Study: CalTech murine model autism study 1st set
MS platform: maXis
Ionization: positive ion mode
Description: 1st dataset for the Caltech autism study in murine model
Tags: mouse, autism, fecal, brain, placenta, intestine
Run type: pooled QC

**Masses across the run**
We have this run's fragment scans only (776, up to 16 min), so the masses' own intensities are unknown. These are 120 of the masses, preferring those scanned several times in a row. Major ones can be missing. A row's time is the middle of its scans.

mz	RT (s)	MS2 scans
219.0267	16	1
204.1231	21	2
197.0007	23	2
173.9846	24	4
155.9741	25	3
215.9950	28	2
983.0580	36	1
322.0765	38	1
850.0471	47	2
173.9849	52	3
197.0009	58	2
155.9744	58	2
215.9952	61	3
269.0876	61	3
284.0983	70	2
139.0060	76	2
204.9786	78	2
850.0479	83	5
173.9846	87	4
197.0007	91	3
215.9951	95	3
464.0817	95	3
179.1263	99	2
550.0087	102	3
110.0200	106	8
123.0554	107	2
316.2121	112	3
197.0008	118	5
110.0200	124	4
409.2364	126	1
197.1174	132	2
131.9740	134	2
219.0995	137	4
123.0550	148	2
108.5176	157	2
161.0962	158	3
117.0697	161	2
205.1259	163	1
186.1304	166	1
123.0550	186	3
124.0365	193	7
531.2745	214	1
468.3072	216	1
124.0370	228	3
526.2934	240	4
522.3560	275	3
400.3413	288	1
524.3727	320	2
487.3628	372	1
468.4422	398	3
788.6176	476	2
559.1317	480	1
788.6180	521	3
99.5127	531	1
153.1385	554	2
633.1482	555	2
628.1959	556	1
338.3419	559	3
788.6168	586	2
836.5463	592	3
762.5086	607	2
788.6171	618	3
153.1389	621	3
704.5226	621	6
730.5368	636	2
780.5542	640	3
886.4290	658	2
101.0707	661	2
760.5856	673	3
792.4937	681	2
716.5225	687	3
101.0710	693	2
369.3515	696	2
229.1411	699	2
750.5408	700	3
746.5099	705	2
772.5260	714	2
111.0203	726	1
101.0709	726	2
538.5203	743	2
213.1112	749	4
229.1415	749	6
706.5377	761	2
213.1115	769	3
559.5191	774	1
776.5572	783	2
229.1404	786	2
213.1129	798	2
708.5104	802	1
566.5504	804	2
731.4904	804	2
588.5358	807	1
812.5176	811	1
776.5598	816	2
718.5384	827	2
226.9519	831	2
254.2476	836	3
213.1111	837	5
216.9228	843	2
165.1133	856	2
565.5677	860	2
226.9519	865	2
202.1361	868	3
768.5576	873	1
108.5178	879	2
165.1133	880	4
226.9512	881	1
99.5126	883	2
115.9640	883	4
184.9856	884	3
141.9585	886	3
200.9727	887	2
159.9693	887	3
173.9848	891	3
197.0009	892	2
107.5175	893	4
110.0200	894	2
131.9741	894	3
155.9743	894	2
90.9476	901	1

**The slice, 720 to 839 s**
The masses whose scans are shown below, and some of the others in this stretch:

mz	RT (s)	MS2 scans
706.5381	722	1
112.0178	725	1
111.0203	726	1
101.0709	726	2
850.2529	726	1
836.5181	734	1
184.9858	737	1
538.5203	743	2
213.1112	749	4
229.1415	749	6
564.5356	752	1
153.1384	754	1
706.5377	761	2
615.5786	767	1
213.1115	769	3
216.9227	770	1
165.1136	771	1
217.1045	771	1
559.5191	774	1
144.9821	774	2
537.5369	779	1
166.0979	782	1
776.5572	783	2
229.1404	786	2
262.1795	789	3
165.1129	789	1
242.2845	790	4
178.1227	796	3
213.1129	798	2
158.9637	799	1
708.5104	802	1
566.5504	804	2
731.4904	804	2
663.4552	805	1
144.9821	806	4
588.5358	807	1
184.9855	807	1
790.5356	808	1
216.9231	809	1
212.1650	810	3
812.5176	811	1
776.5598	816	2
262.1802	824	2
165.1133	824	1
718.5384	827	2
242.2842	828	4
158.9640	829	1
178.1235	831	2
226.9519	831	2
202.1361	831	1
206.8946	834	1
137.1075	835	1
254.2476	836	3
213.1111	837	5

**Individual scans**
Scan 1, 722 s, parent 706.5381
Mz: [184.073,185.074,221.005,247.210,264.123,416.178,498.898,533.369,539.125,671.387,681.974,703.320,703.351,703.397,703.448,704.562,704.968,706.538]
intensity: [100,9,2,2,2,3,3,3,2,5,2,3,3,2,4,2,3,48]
Level 3: PC 30:0 | C38H76NO8P | [M+H]+. Sum composition; the individual chains are not resolved.
Peak formulas, by exact mass:
  706.538: precursor
  184.073: C5H15NO4P+

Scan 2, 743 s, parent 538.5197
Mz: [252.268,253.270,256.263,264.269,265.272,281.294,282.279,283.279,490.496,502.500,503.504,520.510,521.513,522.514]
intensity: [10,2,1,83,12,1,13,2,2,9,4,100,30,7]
Cer 18:1;O2/16:0, C34H67NO3, [M+H]+; ceramide by its class-specific fragments. Double-bond positions are not determined.
Peak formulas, by exact mass:
  520.510: C34H66NO2+ loss of H2O
  282.279: C18H36NO+
  264.269: C18H34N+
  252.268: C17H34N+

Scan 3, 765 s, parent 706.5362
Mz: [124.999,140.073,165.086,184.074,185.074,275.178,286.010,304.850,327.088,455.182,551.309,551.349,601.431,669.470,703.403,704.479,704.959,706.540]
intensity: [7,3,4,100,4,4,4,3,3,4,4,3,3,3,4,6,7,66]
PC 30:0, C38H76NO8P, [M+H]+; phosphatidylcholine by its class-specific fragments.
Peak formulas, by exact mass:
  706.540: precursor
  124.999: C2H6O4P+

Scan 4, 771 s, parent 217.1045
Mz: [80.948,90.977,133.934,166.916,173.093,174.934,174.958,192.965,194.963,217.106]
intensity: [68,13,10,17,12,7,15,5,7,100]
Likely inorganic or metal-containing ion. This scan alone may not settle the call.

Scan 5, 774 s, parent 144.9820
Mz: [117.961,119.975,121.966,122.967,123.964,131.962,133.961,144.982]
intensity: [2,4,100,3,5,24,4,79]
Likely inorganic or metal-containing ion.

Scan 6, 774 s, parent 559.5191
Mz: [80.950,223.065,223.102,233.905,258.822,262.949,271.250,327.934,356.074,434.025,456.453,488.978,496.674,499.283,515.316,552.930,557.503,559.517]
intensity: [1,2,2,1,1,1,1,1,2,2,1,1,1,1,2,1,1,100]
Composition C34H68N2NaO2+; not identified further. This ion alone may not settle the call.

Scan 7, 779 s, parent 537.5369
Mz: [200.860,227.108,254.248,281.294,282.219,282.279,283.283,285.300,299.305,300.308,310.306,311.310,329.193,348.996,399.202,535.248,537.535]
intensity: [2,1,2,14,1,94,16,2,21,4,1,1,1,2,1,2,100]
Tentatively N-[2-(hexadecanoylamino)ethyl]hexadecanamide, CCCCCCCCCCCCCCCC(=O)NCCNC(=O)CCCCCCCCCCCCCCC or a related isomer (C34H68N2O2, [M+H]+).
Peak formulas, by exact mass:
  537.535: precursor
  299.305: C18H39N2O+
  282.279: C18H36NO+
  281.294: C18H37N2+

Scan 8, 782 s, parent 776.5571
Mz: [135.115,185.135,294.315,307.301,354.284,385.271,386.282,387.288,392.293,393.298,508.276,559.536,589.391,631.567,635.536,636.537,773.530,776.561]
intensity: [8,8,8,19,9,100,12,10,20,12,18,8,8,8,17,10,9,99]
Ion C45H79NO7P+, likely [M+H]+ of C45H78NO7P; structure open. Likely class: Glycerophospholipids.
Peak formulas, by exact mass:
  776.561: precursor
  393.298: C24H41O4+
  387.288: C25H39O3+
  294.315: C20H40N+

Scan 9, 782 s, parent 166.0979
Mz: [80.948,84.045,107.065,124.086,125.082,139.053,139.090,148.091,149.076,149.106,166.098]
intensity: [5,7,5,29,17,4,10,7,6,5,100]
Tentative composition C8H12N3O+. This scan alone may not settle the call.

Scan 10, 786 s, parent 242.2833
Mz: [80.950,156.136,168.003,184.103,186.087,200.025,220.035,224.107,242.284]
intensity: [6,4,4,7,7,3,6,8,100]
Tentative composition C16H36N+.

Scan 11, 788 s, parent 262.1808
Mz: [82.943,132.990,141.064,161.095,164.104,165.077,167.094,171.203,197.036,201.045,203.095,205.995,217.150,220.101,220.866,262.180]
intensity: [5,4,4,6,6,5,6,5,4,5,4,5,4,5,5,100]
Tentative composition C16H24NO2+. This scan alone may not settle the call.

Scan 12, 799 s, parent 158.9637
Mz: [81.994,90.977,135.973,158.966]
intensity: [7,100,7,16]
Likely salt cluster ion. This scan alone may not settle the call.

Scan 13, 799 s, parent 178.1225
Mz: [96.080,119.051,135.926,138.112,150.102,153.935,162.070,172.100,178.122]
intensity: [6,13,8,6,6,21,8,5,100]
Tentative composition C11H16NO+.

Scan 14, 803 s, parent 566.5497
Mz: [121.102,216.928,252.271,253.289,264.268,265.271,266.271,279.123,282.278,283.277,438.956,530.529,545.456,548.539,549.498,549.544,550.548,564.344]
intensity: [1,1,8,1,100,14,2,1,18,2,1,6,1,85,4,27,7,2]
Cer 18:1;O2/18:0, C36H71NO3, [M+H]+; ceramide by its class-specific fragments.
Peak formulas, by exact mass:
  548.539: C36H70NO2+ loss of H2O
  530.529: C36H68NO+ loss of 2 H2O
  282.278: C18H36NO+
  264.268: C18H34N+

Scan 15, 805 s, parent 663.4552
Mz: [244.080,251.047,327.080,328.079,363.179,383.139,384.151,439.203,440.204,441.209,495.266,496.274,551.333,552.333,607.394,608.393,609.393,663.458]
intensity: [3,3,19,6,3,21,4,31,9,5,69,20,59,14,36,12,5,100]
Level 2: Tris(2,4-di-tert-butylphenyl)phosphate | C42H63O4P | [M+H]+ | CC(C)(C)c1ccc(OP(=O)(Oc2ccc(C(C)(C)C)cc2C(C)(C)C)Oc2ccc(C(C)(C)C)cc2C(C)(C)C)c(C(C)(C)C)c1.
Peak formulas, by exact mass:
  663.458: precursor
  608.393: C38H57O4P+•
  552.333: C34H49O4P+•
  496.274: C30H41O4P+•
  495.266: C30H40O4P+ loss of C12H24
  439.203: C26H32O4P+
  383.139: C22H24O4P+

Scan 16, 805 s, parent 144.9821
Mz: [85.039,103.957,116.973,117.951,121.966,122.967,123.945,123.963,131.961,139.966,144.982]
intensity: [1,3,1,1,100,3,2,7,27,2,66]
Likely inorganic or metal-containing ion.

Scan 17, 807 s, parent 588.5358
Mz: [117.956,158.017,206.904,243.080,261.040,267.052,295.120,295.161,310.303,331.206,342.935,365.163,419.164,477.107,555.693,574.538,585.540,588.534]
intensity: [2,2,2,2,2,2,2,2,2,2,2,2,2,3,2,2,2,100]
Elutes with scan 14, and the two masses fit one molecule, C36H71NO3, as [M+H]+ there and [M+Na]+ here. So this ion is probably C36H71NNaO3+.

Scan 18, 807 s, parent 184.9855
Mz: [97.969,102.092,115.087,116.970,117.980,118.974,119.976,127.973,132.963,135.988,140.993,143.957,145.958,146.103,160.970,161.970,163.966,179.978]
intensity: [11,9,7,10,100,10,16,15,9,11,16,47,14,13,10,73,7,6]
Likely inorganic or metal-containing ion.

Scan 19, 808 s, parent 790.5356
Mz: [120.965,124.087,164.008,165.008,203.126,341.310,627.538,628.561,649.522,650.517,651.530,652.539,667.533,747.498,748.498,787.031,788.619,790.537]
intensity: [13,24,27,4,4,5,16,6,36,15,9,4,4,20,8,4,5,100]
Tentative composition C43H78NNaO8P+.

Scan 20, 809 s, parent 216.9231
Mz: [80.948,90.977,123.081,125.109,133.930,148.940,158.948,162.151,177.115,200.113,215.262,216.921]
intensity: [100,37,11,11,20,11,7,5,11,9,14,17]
Reads as salt cluster ion (C2H2O4ClNa4+).

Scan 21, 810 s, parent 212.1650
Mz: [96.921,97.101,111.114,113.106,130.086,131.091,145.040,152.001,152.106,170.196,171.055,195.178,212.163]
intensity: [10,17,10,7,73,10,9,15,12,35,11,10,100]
Ion C12H22NO2+, likely [M+H]+ of C12H21NO2; structure open.

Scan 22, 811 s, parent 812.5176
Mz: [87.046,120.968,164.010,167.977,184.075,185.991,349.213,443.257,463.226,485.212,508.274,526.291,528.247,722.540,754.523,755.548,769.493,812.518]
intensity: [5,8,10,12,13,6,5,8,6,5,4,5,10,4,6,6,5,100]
Tentative composition C45H76NNaO8P+. This ion alone may not settle the call.

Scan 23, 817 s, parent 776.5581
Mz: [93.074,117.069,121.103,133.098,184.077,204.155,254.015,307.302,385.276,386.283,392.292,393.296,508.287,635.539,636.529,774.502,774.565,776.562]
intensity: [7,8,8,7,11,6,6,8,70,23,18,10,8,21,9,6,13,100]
Composition C45H79NO7P+; not identified further. Likely class: Glycerophospholipids.
Peak formulas, by exact mass:
  776.562: precursor
  635.539: C43H71O3+ loss of C2H8NO4P
  393.296: C24H41O4+
  385.276: C28H35N+•
  117.069: C9H9+

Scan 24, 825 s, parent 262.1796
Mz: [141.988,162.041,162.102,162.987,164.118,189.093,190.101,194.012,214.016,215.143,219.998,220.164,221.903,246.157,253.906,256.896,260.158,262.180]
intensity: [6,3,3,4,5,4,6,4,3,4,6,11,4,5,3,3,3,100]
Tentative composition C16H24NO2+.

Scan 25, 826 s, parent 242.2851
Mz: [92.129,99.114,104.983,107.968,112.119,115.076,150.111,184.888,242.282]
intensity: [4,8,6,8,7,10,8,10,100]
Composition C16H36N+; not identified further. This scan alone may not settle the call.

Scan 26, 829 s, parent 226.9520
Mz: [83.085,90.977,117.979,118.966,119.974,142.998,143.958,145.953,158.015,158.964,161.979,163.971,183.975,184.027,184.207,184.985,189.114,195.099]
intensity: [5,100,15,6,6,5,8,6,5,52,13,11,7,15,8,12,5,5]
Likely salt cluster ion.

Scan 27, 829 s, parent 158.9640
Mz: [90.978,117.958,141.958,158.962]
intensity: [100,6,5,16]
Likely salt cluster ion. This scan alone may not settle the call.

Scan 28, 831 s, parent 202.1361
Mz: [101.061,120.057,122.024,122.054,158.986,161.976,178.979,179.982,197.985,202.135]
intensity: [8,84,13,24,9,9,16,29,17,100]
Tentative composition C11H21ClN+. This scan alone may not settle the call.

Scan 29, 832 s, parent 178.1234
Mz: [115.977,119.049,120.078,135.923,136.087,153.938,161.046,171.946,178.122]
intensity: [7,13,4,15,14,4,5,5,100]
Tentative composition C11H16NO+. This scan alone may not settle the call.

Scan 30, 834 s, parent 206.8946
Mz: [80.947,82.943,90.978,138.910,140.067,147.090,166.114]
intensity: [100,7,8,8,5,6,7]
Reads as salt cluster ion (CHO2Cl2Na4+).

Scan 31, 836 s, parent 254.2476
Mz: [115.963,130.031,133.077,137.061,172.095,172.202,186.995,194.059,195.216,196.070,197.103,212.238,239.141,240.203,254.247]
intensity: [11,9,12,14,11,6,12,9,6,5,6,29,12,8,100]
Tentative composition C16H32NO+.

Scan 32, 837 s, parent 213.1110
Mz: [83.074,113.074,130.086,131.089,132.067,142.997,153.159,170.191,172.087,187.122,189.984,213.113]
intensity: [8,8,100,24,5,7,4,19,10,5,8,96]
Unassigned.

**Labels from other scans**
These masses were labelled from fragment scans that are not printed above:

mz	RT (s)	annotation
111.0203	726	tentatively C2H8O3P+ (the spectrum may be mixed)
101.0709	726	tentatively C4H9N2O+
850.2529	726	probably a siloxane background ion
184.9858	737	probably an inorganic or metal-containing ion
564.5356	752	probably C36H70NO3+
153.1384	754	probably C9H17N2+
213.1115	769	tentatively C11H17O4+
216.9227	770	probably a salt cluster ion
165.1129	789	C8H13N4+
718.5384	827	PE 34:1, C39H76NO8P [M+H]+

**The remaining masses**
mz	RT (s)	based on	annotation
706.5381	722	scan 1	PC 30:0, C38H76NO8P [M+H]+
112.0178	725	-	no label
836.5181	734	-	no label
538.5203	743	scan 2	Cer 18:1;O2/16:0, C34H67NO3 [M+H]+
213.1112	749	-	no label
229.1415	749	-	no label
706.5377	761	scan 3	PC 30:0, C38H76NO8P [M+H]+
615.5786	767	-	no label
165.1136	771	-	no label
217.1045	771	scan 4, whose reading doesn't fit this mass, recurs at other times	no label (perhaps background, or a peak's tail)
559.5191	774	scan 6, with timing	probably [M+Na]+ of the molecule that gives 537.5369 (tentatively N-[2-(hexadecanoylamino)ethyl]hexadecanamide or an isomer), usually a lab contaminant
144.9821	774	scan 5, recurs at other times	probably an inorganic or metal-containing ion (perhaps background, or a peak's tail)
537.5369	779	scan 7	tentatively N-[2-(hexadecanoylamino)ethyl]hexadecanamide or an isomer, C34H68N2O2 [M+H]+, usually a lab contaminant
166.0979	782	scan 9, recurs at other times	tentatively C8H12N3O+ (perhaps background, or a peak's tail)
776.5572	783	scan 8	probably C45H78NO7P [M+H]+
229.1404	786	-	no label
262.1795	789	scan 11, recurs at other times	tentatively C16H24NO2+ (perhaps background, or a peak's tail)
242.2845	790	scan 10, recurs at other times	tentatively C16H36N+ (perhaps background, or a peak's tail)
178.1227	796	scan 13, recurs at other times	tentatively C11H16NO+ (perhaps background, or a peak's tail)
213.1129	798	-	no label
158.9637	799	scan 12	probably a salt cluster ion
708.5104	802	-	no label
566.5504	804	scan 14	Cer 18:1;O2/18:0, C36H71NO3 [M+H]+
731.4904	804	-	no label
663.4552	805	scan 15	putatively Tris(2,4-di-tert-butylphenyl)phosphate, C42H63O4P [M+H]+, usually a lab contaminant
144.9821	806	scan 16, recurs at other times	probably an inorganic or metal-containing ion (perhaps background, or a peak's tail)
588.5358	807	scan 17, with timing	probably [M+Na]+ of the molecule that gives 566.5504 (Cer 18:1;O2/18:0)
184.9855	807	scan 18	probably an inorganic or metal-containing ion
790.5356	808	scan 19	tentatively C43H78NNaO8P+
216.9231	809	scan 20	probably a salt cluster ion
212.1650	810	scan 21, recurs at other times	probably C12H21NO2 [M+H]+ (perhaps background, or a peak's tail)
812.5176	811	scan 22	tentatively C45H76NNaO8P+
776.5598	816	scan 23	C45H79NO7P+
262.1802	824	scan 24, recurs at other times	tentatively C16H24NO2+ (perhaps background, or a peak's tail)
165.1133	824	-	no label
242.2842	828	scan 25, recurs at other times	probably C16H36N+ (perhaps background, or a peak's tail)
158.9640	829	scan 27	probably a salt cluster ion
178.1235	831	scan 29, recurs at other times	tentatively C11H16NO+ (perhaps background, or a peak's tail)
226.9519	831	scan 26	probably a salt cluster ion
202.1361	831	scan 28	tentatively C11H21ClN+
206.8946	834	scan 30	probably a salt cluster ion
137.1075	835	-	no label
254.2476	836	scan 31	tentatively C16H32NO+
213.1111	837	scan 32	no label

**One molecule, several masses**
- At 779 s, 2 masses probably come from one molecule, tentatively N-[2-(hexadecanoylamino)ethyl]hexadecanamide or an isomer (C34H68N2O2), usually a lab contaminant: 537.5369 [M+H]+ and 559.5191 [M+Na]+.
- At 804 s, 2 masses probably come from one molecule, Cer 18:1;O2/18:0 (C36H71NO3): 566.5504 [M+H]+ and 588.5358 [M+Na]+.